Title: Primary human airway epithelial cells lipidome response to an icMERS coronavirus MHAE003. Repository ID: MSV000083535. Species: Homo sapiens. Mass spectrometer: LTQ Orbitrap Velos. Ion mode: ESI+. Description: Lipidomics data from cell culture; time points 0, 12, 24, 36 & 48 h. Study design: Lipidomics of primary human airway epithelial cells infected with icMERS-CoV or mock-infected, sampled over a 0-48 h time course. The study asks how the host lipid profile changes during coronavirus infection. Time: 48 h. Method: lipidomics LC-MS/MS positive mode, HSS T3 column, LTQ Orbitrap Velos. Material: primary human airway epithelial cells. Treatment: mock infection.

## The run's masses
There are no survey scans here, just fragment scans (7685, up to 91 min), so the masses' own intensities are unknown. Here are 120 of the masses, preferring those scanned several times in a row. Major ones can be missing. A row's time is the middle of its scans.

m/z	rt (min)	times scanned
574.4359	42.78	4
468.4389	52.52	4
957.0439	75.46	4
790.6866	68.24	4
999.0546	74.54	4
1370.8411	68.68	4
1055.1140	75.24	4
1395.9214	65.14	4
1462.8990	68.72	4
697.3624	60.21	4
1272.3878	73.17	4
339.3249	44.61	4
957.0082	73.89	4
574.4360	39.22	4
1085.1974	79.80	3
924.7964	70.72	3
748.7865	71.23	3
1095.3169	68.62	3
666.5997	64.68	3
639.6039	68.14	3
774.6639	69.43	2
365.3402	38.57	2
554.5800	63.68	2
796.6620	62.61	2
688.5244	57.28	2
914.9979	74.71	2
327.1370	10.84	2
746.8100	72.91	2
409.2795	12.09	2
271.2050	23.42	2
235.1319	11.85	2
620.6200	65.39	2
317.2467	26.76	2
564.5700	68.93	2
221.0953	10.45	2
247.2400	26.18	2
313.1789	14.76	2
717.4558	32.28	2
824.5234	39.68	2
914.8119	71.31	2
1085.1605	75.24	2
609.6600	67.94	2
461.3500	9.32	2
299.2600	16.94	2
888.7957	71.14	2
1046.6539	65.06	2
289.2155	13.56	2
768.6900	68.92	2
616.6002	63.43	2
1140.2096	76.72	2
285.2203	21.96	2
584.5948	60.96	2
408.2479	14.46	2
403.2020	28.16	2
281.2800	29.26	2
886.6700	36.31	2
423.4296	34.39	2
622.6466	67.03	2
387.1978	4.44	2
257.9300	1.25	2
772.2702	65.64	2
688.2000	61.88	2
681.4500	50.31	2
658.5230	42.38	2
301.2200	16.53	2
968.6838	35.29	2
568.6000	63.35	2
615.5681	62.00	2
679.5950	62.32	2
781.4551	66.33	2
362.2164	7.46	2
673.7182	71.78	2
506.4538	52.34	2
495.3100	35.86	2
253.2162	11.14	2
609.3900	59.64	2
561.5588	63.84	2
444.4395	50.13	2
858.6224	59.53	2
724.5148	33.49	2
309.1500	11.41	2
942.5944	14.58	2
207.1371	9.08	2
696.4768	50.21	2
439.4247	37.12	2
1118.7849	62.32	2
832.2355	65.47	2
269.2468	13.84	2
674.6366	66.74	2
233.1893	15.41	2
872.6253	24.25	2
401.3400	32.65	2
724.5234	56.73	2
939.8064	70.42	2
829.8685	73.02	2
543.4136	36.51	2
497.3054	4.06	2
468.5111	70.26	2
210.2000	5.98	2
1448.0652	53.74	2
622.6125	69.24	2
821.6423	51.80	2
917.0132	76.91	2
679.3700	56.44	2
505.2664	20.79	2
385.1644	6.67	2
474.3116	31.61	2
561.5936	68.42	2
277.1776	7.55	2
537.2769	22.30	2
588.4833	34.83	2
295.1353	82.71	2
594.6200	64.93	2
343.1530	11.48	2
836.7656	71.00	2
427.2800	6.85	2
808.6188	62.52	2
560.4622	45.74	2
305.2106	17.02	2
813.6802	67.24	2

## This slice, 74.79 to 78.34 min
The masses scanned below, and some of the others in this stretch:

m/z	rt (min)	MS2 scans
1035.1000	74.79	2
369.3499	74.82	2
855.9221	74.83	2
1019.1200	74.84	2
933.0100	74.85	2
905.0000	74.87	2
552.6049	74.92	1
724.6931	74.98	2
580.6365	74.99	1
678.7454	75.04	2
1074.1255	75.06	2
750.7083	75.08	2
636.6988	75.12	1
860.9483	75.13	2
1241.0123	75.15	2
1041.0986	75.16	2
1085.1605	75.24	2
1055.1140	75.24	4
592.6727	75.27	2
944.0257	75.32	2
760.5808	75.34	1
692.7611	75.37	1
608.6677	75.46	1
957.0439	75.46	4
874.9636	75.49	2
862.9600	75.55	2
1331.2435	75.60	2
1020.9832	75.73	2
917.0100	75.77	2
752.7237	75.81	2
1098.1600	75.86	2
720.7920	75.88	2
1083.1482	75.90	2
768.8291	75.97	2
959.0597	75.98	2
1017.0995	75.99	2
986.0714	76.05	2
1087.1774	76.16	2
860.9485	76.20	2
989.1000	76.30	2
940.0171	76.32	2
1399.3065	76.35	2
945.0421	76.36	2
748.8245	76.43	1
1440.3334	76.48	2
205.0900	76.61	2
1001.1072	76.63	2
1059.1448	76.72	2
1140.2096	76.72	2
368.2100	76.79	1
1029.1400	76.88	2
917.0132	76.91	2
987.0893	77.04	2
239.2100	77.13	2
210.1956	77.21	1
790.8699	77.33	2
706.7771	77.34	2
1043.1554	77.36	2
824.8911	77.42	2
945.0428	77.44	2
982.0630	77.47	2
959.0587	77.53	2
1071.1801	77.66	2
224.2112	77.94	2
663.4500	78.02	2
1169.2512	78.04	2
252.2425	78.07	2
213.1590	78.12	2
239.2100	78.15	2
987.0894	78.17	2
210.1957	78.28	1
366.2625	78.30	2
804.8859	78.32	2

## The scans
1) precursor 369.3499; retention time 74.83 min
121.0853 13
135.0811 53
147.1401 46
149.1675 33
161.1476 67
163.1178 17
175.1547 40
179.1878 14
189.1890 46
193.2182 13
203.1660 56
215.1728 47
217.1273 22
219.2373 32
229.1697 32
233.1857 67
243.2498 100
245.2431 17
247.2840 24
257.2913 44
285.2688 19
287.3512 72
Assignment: The ion is C27H45+. A better scan would help confirm this. Some main peaks are unassigned, so the spectrum may be mixed.

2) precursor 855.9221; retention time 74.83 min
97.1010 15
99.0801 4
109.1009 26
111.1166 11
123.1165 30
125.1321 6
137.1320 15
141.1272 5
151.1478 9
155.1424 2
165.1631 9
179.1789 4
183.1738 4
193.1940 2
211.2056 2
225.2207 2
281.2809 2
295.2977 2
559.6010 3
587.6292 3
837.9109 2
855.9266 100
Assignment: Small ions: 137.1320 C10H17+, 123.1165 C9H15+, 111.1166 C8H15+, 109.1009 C8H13+, 97.1010 C7H13+.

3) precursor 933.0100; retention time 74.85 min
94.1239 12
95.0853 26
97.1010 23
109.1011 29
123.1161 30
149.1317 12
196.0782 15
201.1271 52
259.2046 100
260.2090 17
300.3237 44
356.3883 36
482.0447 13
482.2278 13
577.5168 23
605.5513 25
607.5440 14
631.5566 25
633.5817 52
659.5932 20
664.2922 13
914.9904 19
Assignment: Small ions: 149.1317 C11H17+, 123.1161 C9H15+, 109.1011 C8H13+, 97.1010 C7H13+, 95.0853 C7H11+.

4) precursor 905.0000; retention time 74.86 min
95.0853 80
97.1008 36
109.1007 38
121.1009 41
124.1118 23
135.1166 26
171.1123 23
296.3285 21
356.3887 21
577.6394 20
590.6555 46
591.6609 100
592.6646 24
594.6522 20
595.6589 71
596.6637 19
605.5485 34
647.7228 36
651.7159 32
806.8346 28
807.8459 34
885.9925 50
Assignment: Small ions: 135.1166 C10H15+, 121.1009 C9H13+, 109.1007 C8H13+, 97.1008 C7H13+, 95.0853 C7H11+.

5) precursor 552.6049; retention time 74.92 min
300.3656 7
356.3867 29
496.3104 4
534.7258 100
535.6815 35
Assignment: Ion formula probably C37H78NO+.

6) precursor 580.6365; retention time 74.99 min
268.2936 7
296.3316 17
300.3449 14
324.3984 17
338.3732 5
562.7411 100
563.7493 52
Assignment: Ion formula probably C39H82NO+. A better scan would help confirm this.

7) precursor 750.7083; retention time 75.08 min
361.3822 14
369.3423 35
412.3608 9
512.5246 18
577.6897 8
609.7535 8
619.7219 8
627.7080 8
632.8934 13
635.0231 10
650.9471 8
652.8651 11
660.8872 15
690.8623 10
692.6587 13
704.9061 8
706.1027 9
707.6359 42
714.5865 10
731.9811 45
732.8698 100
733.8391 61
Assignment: Ion formula probably C51H92NO2+.

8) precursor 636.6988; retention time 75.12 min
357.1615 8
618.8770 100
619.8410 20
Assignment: Ion formula probably C43H90NO+.

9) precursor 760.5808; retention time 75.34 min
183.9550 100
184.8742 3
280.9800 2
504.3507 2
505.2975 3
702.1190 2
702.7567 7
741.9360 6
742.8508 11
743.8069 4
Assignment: The ion is C42H83NO8P+. Class: Glycerophospholipids.

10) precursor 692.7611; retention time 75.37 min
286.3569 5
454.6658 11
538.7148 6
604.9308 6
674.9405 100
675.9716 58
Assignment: Likely inorganic or metal-containing ion. A better scan would help confirm this.

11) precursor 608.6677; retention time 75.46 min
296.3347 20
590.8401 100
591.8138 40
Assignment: Ion formula probably C41H86NO+.

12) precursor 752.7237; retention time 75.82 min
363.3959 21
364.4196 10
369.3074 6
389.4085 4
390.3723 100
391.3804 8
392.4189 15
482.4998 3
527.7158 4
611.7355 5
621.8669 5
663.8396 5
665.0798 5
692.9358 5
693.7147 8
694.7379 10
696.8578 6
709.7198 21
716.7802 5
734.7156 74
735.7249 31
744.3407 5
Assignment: The ion is C51H94NO2+.

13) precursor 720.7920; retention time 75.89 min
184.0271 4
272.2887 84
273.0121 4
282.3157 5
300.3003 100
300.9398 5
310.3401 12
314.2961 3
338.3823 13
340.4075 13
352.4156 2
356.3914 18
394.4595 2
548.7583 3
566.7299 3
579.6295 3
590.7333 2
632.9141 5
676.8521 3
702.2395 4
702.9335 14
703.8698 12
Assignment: Ion formula probably C49H102NO+. A better scan would help confirm this. Some main peaks are unassigned, so the spectrum may be mixed.

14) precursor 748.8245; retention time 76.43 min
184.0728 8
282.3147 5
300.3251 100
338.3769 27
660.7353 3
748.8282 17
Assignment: Precursor ion composition C51H106NO+; no structure assigned.

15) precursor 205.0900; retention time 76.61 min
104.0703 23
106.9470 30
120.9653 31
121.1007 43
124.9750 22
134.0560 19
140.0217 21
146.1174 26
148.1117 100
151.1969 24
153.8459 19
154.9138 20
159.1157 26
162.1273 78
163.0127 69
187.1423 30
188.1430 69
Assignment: No annotation.

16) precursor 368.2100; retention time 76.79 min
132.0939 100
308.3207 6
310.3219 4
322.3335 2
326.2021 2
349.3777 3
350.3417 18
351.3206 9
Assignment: Ranked ion formulas (unconfirmed): C25H26N3+, score 0.27.

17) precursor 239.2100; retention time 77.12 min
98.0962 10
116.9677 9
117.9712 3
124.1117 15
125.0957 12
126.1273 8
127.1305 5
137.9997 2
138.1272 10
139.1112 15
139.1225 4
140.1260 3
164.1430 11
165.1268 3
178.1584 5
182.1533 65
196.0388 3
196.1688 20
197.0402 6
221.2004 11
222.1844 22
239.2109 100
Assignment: Assigned ions: 222.1844 C14H24NO+, 196.1688 C12H22NO+, 182.1533 C11H20NO+, 139.1112 C9H15O+, 125.0957 C8H13O+, 124.1117 C8H14N+. C14H27N2O+; most likely C14H26N2O as [M+H]+. No structure assigned.

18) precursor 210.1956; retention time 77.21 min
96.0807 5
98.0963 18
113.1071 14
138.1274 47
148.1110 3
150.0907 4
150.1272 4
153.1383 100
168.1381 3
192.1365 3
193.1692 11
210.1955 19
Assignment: Peaks explained: 153.1383 C9H17N2+, 138.1274 C9H16N+, 113.1071 C6H13N2+, 98.0963 C6H12N+. C12H24N3+; most likely C12H23N3 as [M+H]+. No structure assigned.

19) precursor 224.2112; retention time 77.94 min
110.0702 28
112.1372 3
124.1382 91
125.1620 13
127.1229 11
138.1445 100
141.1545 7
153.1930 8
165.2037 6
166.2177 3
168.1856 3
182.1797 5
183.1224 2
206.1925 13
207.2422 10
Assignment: The ion is C13H26N3+. A better scan would help confirm this. Some main peaks are unassigned, so the spectrum may be mixed.

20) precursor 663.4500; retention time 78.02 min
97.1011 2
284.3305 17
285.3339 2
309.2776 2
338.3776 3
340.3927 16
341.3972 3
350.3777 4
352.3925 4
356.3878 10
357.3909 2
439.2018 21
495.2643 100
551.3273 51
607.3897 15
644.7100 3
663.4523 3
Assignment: Neutral losses: C4H8 to 607.3897. Likely Tris(2,4-di-tert-butylphenyl)phosphate, CC(C)(C)c1ccc(OP(=O)(Oc2ccc(C(C)(C)C)cc2C(C)(C)C)Oc2ccc(C(C)(C)C)cc2C(C)(C)C)c(C(C)(C)C)c1 (C42H63O4P, [M+H]+). Class: Organic phosphoric acids and derivatives.
Structure candidates for C42H63O4P [M+H]+, most likely first:
  Tris(2,4-di-tert-butylphenyl)phosphate, CC(C)(C)c1ccc(OP(=O)(Oc2ccc(C(C)(C)C)cc2C(C)(C)C)Oc2ccc(C(C)(C)C)cc2C(C)(C)C)c(C(C)(C)C)c1 (77%)
  tris(3,5-ditert-butylphenyl) phosphate, CC(C)(C)c1cc(OP(=O)(Oc2cc(C(C)(C)C)cc(C(C)(C)C)c2)Oc2cc(C(C)(C)C)cc(C(C)(C)C)c2)cc(C(C)(C)C)c1 (4%)
  none of these (19%)

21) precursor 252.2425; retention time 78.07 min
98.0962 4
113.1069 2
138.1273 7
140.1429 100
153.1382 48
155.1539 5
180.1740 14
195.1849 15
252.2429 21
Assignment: C15H30N3+; most likely C15H29N3 as [M+H]+. No structure assigned.

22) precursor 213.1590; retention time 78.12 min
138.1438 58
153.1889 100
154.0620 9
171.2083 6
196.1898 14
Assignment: Ion formula probably C11H21N2O2+. Some main peaks are unassigned, so the spectrum may be mixed.

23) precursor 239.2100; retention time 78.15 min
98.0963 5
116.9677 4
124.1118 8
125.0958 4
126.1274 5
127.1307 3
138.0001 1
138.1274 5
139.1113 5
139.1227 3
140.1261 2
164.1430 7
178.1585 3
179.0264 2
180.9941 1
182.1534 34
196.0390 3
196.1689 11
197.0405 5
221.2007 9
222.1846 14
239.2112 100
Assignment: Assigned product ions: 222.1846 C14H24NO+, 196.1689 C12H22NO+, 182.1534 C11H20NO+. C14H27N2O+; most likely C14H26N2O as [M+H]+. No structure assigned.

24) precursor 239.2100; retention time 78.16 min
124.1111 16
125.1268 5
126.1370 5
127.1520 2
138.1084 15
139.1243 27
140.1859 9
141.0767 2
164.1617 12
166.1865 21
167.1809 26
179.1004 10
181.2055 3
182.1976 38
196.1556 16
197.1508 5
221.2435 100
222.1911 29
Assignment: The ion is C14H27N2O+. A better scan would help confirm this. Some main peaks are unassigned, so the spectrum may be mixed.

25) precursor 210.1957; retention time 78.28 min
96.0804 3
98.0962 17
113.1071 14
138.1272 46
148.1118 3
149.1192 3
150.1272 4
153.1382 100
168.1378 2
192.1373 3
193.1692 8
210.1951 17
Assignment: C12H24N3+; most likely C12H23N3 as [M+H]+. No structure assigned.

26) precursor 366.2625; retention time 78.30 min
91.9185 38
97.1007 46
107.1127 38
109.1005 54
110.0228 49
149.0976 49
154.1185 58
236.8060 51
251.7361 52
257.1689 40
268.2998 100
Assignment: Ion formula probably C21H36NO4+. A better scan would help confirm this.

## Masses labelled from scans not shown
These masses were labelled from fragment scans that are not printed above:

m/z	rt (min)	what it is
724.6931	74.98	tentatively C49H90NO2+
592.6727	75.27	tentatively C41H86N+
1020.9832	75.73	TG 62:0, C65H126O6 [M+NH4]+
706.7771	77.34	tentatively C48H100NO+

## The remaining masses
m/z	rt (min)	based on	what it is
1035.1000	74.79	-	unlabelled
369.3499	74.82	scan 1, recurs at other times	probably C27H45+ (the spectrum may be mixed) (perhaps background, or a peak's tail)
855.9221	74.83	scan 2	unlabelled
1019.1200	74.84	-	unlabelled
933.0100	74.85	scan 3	unlabelled
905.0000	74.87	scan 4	unlabelled
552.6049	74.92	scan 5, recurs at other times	tentatively C37H78NO+ (perhaps background, or a peak's tail)
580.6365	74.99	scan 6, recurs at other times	tentatively C39H82NO+ (perhaps background, or a peak's tail)
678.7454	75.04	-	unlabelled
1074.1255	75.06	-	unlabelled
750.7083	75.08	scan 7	tentatively C51H92NO2+
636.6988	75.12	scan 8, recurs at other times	tentatively C43H90NO+ (perhaps background, or a peak's tail)
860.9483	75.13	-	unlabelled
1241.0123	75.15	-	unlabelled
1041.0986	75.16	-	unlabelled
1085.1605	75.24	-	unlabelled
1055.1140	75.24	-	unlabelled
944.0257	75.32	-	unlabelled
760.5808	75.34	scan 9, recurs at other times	C42H83NO8P+ (perhaps background, or a peak's tail)
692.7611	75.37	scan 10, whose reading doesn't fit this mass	unlabelled
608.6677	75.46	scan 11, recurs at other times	tentatively C41H86NO+ (perhaps background, or a peak's tail)
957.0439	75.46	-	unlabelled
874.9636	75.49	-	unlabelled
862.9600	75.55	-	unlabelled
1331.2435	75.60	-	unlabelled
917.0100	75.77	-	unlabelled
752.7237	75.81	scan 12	C51H94NO2+
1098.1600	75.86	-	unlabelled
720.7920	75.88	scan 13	tentatively C49H102NO+ (the spectrum may be mixed)
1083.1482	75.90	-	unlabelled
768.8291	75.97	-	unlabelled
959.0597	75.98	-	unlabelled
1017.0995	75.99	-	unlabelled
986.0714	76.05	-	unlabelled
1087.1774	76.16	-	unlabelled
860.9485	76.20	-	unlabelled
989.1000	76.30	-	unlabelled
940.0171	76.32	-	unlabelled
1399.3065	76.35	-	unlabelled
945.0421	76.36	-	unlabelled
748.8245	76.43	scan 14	C51H106NO+
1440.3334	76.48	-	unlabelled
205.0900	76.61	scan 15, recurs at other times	unlabelled (perhaps background, or a peak's tail)
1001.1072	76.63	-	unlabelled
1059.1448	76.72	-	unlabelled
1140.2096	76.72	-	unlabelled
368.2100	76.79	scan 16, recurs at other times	unlabelled (perhaps background, or a peak's tail)
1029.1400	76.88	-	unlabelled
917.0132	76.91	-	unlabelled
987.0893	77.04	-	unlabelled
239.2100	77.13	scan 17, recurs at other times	probably C14H26N2O [M+H]+ (perhaps background, or a peak's tail)
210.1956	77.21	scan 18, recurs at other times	probably C12H23N3 [M+H]+ (perhaps background, or a peak's tail)
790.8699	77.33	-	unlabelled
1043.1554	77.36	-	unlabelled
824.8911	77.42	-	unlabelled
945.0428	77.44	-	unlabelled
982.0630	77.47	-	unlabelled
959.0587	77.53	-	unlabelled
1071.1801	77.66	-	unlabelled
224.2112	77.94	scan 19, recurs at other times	probably C13H26N3+ (the spectrum may be mixed) (perhaps background, or a peak's tail)
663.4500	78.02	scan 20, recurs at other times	likely Tris(2,4-di-tert-butylphenyl)phosphate, C42H63O4P [M+H]+, usually a lab contaminant (perhaps background, or a peak's tail)
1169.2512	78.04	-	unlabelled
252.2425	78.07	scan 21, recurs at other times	probably C15H29N3 [M+H]+ (perhaps background, or a peak's tail)
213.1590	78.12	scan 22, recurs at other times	tentatively C11H21N2O2+ (the spectrum may be mixed) (perhaps background, or a peak's tail)
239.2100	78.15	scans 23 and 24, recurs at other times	probably C14H26N2O [M+H]+ (perhaps background, or a peak's tail)
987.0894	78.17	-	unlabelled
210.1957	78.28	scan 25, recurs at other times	probably C12H23N3 [M+H]+ (perhaps background, or a peak's tail)
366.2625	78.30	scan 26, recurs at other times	tentatively C21H36NO4+ (perhaps background, or a peak's tail)
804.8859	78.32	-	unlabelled